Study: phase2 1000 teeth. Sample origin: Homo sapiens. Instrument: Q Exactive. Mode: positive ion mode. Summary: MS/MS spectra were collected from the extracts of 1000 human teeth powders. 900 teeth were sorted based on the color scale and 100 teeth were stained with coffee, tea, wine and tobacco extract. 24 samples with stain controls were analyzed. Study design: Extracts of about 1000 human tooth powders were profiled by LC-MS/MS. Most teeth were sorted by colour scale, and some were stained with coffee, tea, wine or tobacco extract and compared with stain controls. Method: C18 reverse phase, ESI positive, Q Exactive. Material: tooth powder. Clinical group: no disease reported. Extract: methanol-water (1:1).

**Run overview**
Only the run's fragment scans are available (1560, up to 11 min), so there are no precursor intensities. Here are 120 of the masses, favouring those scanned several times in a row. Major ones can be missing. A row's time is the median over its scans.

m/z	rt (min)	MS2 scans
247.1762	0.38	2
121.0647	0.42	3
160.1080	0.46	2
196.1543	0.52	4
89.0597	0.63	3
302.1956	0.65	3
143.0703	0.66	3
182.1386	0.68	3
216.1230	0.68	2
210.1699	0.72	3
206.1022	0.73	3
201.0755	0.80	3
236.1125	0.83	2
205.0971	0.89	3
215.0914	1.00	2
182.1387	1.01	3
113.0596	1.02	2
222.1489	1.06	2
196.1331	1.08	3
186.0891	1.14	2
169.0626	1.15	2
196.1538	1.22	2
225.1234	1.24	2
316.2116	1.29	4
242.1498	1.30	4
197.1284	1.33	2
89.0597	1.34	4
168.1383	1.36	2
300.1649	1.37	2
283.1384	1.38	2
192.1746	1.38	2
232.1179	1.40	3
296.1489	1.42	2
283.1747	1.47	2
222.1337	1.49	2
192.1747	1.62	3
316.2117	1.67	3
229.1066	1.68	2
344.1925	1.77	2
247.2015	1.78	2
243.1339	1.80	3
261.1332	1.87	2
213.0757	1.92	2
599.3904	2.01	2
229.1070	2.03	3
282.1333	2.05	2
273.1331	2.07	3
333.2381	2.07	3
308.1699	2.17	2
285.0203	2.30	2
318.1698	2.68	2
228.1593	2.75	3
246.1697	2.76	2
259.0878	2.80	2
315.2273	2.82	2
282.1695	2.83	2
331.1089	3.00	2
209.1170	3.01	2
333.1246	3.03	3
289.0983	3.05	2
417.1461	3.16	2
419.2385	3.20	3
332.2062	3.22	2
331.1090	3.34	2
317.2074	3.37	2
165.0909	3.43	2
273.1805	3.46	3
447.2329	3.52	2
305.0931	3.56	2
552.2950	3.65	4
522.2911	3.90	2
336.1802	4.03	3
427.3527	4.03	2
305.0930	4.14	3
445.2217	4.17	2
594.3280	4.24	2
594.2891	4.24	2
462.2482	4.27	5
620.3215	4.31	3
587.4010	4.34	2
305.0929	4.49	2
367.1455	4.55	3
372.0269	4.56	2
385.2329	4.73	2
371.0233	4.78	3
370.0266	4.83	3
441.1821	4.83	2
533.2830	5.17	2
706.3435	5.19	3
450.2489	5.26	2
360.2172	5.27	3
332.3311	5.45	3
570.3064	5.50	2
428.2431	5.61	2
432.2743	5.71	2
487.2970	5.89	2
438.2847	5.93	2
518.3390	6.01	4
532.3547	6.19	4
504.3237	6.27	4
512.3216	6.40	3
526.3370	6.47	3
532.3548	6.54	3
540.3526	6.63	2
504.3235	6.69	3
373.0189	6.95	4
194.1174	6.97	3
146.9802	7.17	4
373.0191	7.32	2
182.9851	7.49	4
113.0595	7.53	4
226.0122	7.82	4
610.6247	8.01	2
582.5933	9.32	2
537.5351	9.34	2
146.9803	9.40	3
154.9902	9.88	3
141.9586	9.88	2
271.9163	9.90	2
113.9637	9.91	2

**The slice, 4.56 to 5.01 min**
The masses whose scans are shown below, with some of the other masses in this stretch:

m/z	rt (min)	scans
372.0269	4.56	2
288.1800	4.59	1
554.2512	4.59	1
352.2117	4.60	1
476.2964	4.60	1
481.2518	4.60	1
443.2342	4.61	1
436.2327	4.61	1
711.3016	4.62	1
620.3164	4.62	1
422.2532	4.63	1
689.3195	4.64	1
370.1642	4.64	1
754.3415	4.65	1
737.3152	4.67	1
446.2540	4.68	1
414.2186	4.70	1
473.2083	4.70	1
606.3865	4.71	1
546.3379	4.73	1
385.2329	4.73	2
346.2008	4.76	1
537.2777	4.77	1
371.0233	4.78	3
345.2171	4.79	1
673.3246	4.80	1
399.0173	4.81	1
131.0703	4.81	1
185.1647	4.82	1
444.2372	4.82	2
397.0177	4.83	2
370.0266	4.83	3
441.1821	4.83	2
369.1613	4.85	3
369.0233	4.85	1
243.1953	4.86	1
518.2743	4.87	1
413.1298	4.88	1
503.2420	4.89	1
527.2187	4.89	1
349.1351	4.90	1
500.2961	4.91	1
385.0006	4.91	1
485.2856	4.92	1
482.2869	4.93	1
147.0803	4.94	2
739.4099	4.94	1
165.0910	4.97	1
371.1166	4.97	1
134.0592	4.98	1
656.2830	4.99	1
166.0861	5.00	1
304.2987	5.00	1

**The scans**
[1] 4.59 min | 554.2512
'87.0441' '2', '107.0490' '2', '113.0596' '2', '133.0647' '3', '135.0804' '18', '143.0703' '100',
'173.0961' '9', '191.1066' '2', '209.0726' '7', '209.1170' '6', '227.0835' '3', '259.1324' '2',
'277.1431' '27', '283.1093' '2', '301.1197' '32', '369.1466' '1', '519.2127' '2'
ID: Ion C28H41ClNO8+, likely [M+NH4]+ of C28H37ClO8; structure open. Confidence 0.96.
Assigned peaks: 135.0804: C9H11O+; 143.0703: C7H11O3+; 173.0961: C12H13O+; 209.0726: C12H14ClO+; 209.1170: C12H17O3+; 277.1431: C16H21O4+; 301.1197: C15H22ClO4+

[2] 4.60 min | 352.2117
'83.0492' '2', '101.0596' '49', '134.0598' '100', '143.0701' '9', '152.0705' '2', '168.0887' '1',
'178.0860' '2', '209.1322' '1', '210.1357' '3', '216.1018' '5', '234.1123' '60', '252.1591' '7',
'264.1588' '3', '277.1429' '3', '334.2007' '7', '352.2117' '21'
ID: Ion C19H30NO5+, likely [M+H]+ of C19H29NO5; structure open. Confidence 0.93. Class: Benzene and substituted derivatives.
Assigned peaks: 101.0596: C5H9O2+; 134.0598: C8H8NO+; 143.0701: C7H11O3+; 234.1123: C13H16NO3+; 252.1591: C14H22NO3+; 334.2007: C19H28NO4+ (H2O lost); 352.2117: C19H30NO5+ (precursor)

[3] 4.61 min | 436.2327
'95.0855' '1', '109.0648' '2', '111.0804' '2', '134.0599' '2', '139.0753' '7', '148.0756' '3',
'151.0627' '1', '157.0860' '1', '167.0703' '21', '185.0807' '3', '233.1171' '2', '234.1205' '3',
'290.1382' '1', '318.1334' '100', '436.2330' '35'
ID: Tentative composition C23H34NO7+. Confidence 0.80.
Assigned peaks: 139.0753: C8H11O2+; 167.0703: C9H11O3+; 318.1334: C17H20NO5+; 436.2330: C23H34NO7+ (precursor)

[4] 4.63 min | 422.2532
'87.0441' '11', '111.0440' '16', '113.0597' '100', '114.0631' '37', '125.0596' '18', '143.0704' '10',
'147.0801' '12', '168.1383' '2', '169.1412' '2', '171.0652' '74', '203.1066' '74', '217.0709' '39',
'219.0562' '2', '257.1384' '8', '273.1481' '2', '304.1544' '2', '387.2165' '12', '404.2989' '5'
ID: Tentative composition C23H36NO6+. Confidence 0.81.
Assigned peaks: 87.0441: C4H7O2+; 111.0440: C6H7O2+; 113.0597: C6H9O2+; 125.0596: C7H9O2+; 143.0704: C7H11O3+; 147.0801: C10H11O+; 171.0652: C8H11O4+; 203.1066: C13H15O2+; 217.0709: C9H13O6+; 257.1384: C13H21O5+; 387.2165: C23H31O5+ (H2O + NH3 lost)

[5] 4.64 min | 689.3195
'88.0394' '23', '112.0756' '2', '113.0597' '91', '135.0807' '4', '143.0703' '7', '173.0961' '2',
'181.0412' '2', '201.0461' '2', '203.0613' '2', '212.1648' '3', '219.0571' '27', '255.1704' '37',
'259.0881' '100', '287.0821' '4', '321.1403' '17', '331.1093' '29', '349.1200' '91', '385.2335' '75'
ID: Low-mass fragments fit 143.0703 C7H11O3+, 113.0597 C6H9O2+, 88.0394 C3H6NO2+. No confident formula. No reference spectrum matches.

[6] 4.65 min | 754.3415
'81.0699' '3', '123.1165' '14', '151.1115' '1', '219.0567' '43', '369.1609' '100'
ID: Low-mass fragments fit 123.1165 C9H15+. Tentative formulas, best first: C33H57NO16P+ 0.35. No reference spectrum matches.

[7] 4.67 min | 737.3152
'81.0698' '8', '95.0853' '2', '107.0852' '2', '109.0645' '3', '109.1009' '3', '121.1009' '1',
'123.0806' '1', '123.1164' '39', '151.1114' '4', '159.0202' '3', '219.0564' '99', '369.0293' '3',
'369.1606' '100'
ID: Possibly a dimer of the ion at 369.1606. Low-mass fragments fit 123.1164 C9H15+, 81.0698 C6H9+. Tentative formulas, best first: C33H54O16P+ 0.13. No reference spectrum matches.

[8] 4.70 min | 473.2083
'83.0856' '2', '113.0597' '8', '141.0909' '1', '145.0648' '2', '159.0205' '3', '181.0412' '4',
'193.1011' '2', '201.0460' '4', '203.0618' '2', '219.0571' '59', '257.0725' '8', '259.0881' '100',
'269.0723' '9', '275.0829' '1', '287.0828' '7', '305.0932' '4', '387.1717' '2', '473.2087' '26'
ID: Tentative formulas, best first: C26H34O6P+ 0.64. If C26H34O6P+: peaks explained: 287.0828 C16H16O3P+, 113.0597 C6H9O2+. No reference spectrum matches.

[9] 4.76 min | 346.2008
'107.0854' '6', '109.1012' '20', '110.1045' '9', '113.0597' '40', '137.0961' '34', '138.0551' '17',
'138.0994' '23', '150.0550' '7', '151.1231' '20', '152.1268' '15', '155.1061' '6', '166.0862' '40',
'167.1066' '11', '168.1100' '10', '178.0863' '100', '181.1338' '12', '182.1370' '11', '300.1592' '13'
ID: Tentative composition C20H28NO4+. Confidence 0.79.
Assigned peaks: 107.0854: C8H11+; 109.1012: C8H13+; 113.0597: C6H9O2+; 137.0961: C9H13O+; 138.0551: C7H8NO2+; 150.0550: C8H8NO2+; 155.1061: C9H15O2+; 166.0862: C9H12NO2+; 167.1066: C10H15O2+; 178.0863: C10H12NO2+; 300.1592: C18H22NO3+ (C2H6O lost)

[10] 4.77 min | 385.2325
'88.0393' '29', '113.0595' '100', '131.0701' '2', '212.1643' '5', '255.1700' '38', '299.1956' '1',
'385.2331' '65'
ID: [M+H]+ of C19H32N2O6; a weak lead is C=C(C)C(=O)OCCOC(=O)NC1CC(C)(C)CC(C)(CNC(=O)OC)C1 or something close to it. Confidence 0.51.
Assigned peaks: 88.0393: C3H6NO2+; 113.0595: C6H9O2+; 212.1643: C12H22NO2+; 255.1700: C13H23N2O3+; 385.2331: C19H33N2O6+ (precursor)
Candidates for C19H32N2O6 [M+H]+, with the chance of each: C=C(C)C(=O)OCCOC(=O)NC1CC(C)(C)CC(C)(CNC(=O)OC)C1: 41%; C=C(C)C(=O)OCCOC(=O)NCC1(C)CC(NC(=O)OC)CC(C)(C)C1 (in silico): 8%; none of these: 51%

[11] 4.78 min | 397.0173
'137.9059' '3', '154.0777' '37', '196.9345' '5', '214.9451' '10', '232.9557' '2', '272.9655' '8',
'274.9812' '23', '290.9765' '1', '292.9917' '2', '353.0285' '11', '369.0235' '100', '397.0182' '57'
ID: Neutral losses: CO to 369.0235, CO2 to 353.0285. Tentative formulas, best first: C17H15Cl2N2O3S+ 0.12. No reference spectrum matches.

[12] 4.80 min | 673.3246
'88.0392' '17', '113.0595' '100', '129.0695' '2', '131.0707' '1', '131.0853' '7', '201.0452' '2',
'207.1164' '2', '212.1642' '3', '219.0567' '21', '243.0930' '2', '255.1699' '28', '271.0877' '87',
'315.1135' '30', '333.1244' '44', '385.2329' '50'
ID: Low-mass fragments fit 131.0853 C10H11+, 113.0595 C6H9O2+, 88.0392 C3H6NO2+. No confident formula. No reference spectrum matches.

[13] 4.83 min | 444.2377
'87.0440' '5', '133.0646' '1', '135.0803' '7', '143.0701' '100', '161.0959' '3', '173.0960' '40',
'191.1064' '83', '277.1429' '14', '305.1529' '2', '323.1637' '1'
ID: Ion formula C25H34NO6+; adduct and structure open. Confidence 1.00. Class: Benzene and substituted derivatives.
Assigned peaks: 87.0440: C4H7O2+; 135.0803: C9H11O+; 143.0701: C7H11O3+; 173.0960: C12H13O+; 191.1064: C12H15O2+; 277.1429: C16H21O4+

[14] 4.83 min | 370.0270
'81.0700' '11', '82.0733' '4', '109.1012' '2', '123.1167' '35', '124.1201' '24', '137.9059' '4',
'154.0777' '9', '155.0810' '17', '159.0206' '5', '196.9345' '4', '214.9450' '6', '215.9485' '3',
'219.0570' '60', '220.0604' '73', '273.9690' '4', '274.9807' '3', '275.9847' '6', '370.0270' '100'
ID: Likely inorganic or metal-containing ion. A better scan would help confirm this. Confidence 0.78.

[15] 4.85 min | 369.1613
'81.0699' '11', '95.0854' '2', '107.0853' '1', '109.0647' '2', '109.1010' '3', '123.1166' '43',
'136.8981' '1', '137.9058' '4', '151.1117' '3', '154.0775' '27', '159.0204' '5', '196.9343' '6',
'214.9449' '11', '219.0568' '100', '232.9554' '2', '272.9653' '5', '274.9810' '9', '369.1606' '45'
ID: Tentative formulas, best first: C23H26ClO2+ 0.70. If C23H26ClO2+: fragments: 219.0568 C13H12ClO+, 159.0204 C7H8ClO2+, 123.1166 C9H15+, 81.0699 C6H9+. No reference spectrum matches.

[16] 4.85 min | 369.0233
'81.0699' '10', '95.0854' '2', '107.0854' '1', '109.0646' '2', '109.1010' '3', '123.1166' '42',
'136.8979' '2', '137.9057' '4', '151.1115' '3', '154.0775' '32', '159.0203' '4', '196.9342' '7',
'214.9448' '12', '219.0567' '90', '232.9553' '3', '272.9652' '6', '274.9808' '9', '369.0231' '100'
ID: Likely inorganic or metal-containing ion. A better scan would help confirm this. Confidence 0.78.

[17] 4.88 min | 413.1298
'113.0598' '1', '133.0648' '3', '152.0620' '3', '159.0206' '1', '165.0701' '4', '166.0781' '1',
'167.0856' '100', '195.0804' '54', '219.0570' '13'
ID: Tentative formulas, best first: C27H22ClO2+ 0.62; C16H21N4O9+ 0.15. If C27H22ClO2+: assigned product ions: 219.0570 C13H12ClO+, 195.0804 C14H11O+, 167.0856 C13H11+, 165.0701 C13H9+. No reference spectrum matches.

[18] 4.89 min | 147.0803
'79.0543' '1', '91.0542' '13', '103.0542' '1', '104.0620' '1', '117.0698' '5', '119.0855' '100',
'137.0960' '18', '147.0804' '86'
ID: Ion formula C10H11O+; adduct and structure open. Confidence 1.00. Class: Benzene and substituted derivatives.
Assigned peaks: 91.0542: C7H7+ (C3H4O lost); 117.0698: C9H9+ (CH2O lost); 119.0855: C9H11+ (CO lost); 147.0804: C10H11O+ (precursor)

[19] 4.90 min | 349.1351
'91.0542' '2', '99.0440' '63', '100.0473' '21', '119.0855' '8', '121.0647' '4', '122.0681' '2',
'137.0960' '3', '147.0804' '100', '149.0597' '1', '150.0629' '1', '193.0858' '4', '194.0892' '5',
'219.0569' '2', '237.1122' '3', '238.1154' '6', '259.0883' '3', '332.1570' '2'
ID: Tentative composition C22H22O2P+.

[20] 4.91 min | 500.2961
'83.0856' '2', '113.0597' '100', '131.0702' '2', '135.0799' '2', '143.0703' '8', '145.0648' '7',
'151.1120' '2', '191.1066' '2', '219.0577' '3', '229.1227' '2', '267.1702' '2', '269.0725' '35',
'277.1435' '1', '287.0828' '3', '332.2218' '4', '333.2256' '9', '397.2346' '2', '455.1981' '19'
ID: Low-mass fragments fit 143.0703 C7H11O3+, 113.0597 C6H9O2+. No confident formula. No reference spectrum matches.

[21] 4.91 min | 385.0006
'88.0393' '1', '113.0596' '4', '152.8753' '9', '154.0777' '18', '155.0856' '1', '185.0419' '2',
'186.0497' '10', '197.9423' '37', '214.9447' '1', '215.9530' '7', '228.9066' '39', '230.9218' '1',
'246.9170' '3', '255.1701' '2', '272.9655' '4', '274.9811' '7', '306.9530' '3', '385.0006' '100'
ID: Likely inorganic or metal-containing ion. Confidence 0.80.

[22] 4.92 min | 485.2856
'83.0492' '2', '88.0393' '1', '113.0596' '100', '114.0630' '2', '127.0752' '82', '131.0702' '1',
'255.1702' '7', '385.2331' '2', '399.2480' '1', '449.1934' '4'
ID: [M+H]+ of C24H40N2O8; a weak lead is C=C(C)C(=O)OCCOC(=O)NCC(C)CC(C)(C)CCNC(=O)OCCOC(=O)C1CC1C or something close to it. Confidence 0.51. Class: Carboxylic acids and derivatives.
Assigned peaks: 113.0596: C6H9O2+; 127.0752: C7H11O2+; 255.1702: C13H23N2O3+

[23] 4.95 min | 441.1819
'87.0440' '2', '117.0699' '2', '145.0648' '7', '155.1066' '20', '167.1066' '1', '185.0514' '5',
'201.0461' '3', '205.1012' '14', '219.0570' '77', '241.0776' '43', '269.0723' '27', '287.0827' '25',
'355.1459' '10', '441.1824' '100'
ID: Tentative formulas, best first: C24H26FN2O5+ 0.54; C17H34N2O7PS+ 0.10. If right, neutral C24H25FN2O5, [M+H]+. If C24H26FN2O5+: assigned ions: 355.1459 C20H20FN2O3+, 287.0827 C15H12FN2O3+, 269.0723 C15H10FN2O2+, 241.0776 C14H10FN2O+, 219.0570 C11H8FN2O2+, 205.1012 C16H13+, 185.0514 C11H6FN2+, 155.1066 C9H15O2+, 145.0648 C10H9O+. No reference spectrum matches.

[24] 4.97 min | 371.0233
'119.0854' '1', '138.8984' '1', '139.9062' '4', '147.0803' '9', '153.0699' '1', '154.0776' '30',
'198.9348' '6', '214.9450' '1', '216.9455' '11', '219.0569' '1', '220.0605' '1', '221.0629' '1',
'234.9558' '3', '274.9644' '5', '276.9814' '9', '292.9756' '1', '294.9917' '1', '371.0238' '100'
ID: Likely inorganic or metal-containing ion. Confidence 0.80.

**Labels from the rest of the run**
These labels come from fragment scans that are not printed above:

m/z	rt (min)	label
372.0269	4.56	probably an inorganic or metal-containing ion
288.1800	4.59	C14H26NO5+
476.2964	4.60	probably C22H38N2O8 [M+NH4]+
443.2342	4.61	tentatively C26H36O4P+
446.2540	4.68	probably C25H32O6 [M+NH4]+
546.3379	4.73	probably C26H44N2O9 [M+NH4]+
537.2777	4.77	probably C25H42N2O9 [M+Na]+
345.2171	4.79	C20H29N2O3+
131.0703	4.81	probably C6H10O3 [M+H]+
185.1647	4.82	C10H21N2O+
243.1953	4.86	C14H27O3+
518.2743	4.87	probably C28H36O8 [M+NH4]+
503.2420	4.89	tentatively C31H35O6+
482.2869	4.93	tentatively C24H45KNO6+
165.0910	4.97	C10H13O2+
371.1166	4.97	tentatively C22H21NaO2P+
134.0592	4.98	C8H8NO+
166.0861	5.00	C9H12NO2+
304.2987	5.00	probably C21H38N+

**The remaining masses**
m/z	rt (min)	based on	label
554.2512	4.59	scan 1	probably C28H37ClO8 [M+NH4]+
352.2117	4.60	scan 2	probably C19H29NO5 [M+H]+
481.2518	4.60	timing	probably [M+Na]+ of the molecule that gives 476.2964 (C22H38N2O8)
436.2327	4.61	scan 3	tentatively C23H34NO7+
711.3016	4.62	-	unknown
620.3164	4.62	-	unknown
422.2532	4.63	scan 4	tentatively C23H36NO6+
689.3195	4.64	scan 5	unknown
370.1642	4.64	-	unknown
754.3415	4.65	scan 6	unknown
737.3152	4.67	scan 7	unknown
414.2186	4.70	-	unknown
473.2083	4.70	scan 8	unknown
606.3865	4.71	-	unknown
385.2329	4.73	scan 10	tentatively C=C(C)C(=O)OCCOC(=O)NC1CC(C)(C)CC(C)(CNC(=O)OC)C1 or an isomer, C19H32N2O6 [M+H]+, usually a lab contaminant
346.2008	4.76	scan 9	tentatively C20H28NO4+
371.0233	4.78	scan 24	probably an inorganic or metal-containing ion
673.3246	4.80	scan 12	unknown
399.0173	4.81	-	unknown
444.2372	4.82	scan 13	C25H34NO6+
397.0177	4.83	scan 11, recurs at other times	unknown (perhaps background, or a peak's tail)
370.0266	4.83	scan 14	probably an inorganic or metal-containing ion
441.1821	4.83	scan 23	unknown
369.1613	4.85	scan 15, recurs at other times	unknown (perhaps background, or a peak's tail)
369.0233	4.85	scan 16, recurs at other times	probably an inorganic or metal-containing ion (perhaps background, or a peak's tail)
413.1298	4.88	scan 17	unknown
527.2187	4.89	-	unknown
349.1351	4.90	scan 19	tentatively C22H22O2P+
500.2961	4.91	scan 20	unknown
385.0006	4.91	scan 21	probably an inorganic or metal-containing ion
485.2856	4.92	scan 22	tentatively C=C(C)C(=O)OCCOC(=O)NCC(C)CC(C)(C)CCNC(=O)OCCOC(=O)C1CC1C or an isomer, C24H40N2O8 [M+H]+
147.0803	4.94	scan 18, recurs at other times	C10H11O+ (perhaps background, or a peak's tail)
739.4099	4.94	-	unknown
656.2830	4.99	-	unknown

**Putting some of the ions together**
- At 4.60 min, 2 masses probably come from one molecule, C22H38N2O8: 476.2964 [M+NH4]+ and 481.2518 [M+Na]+.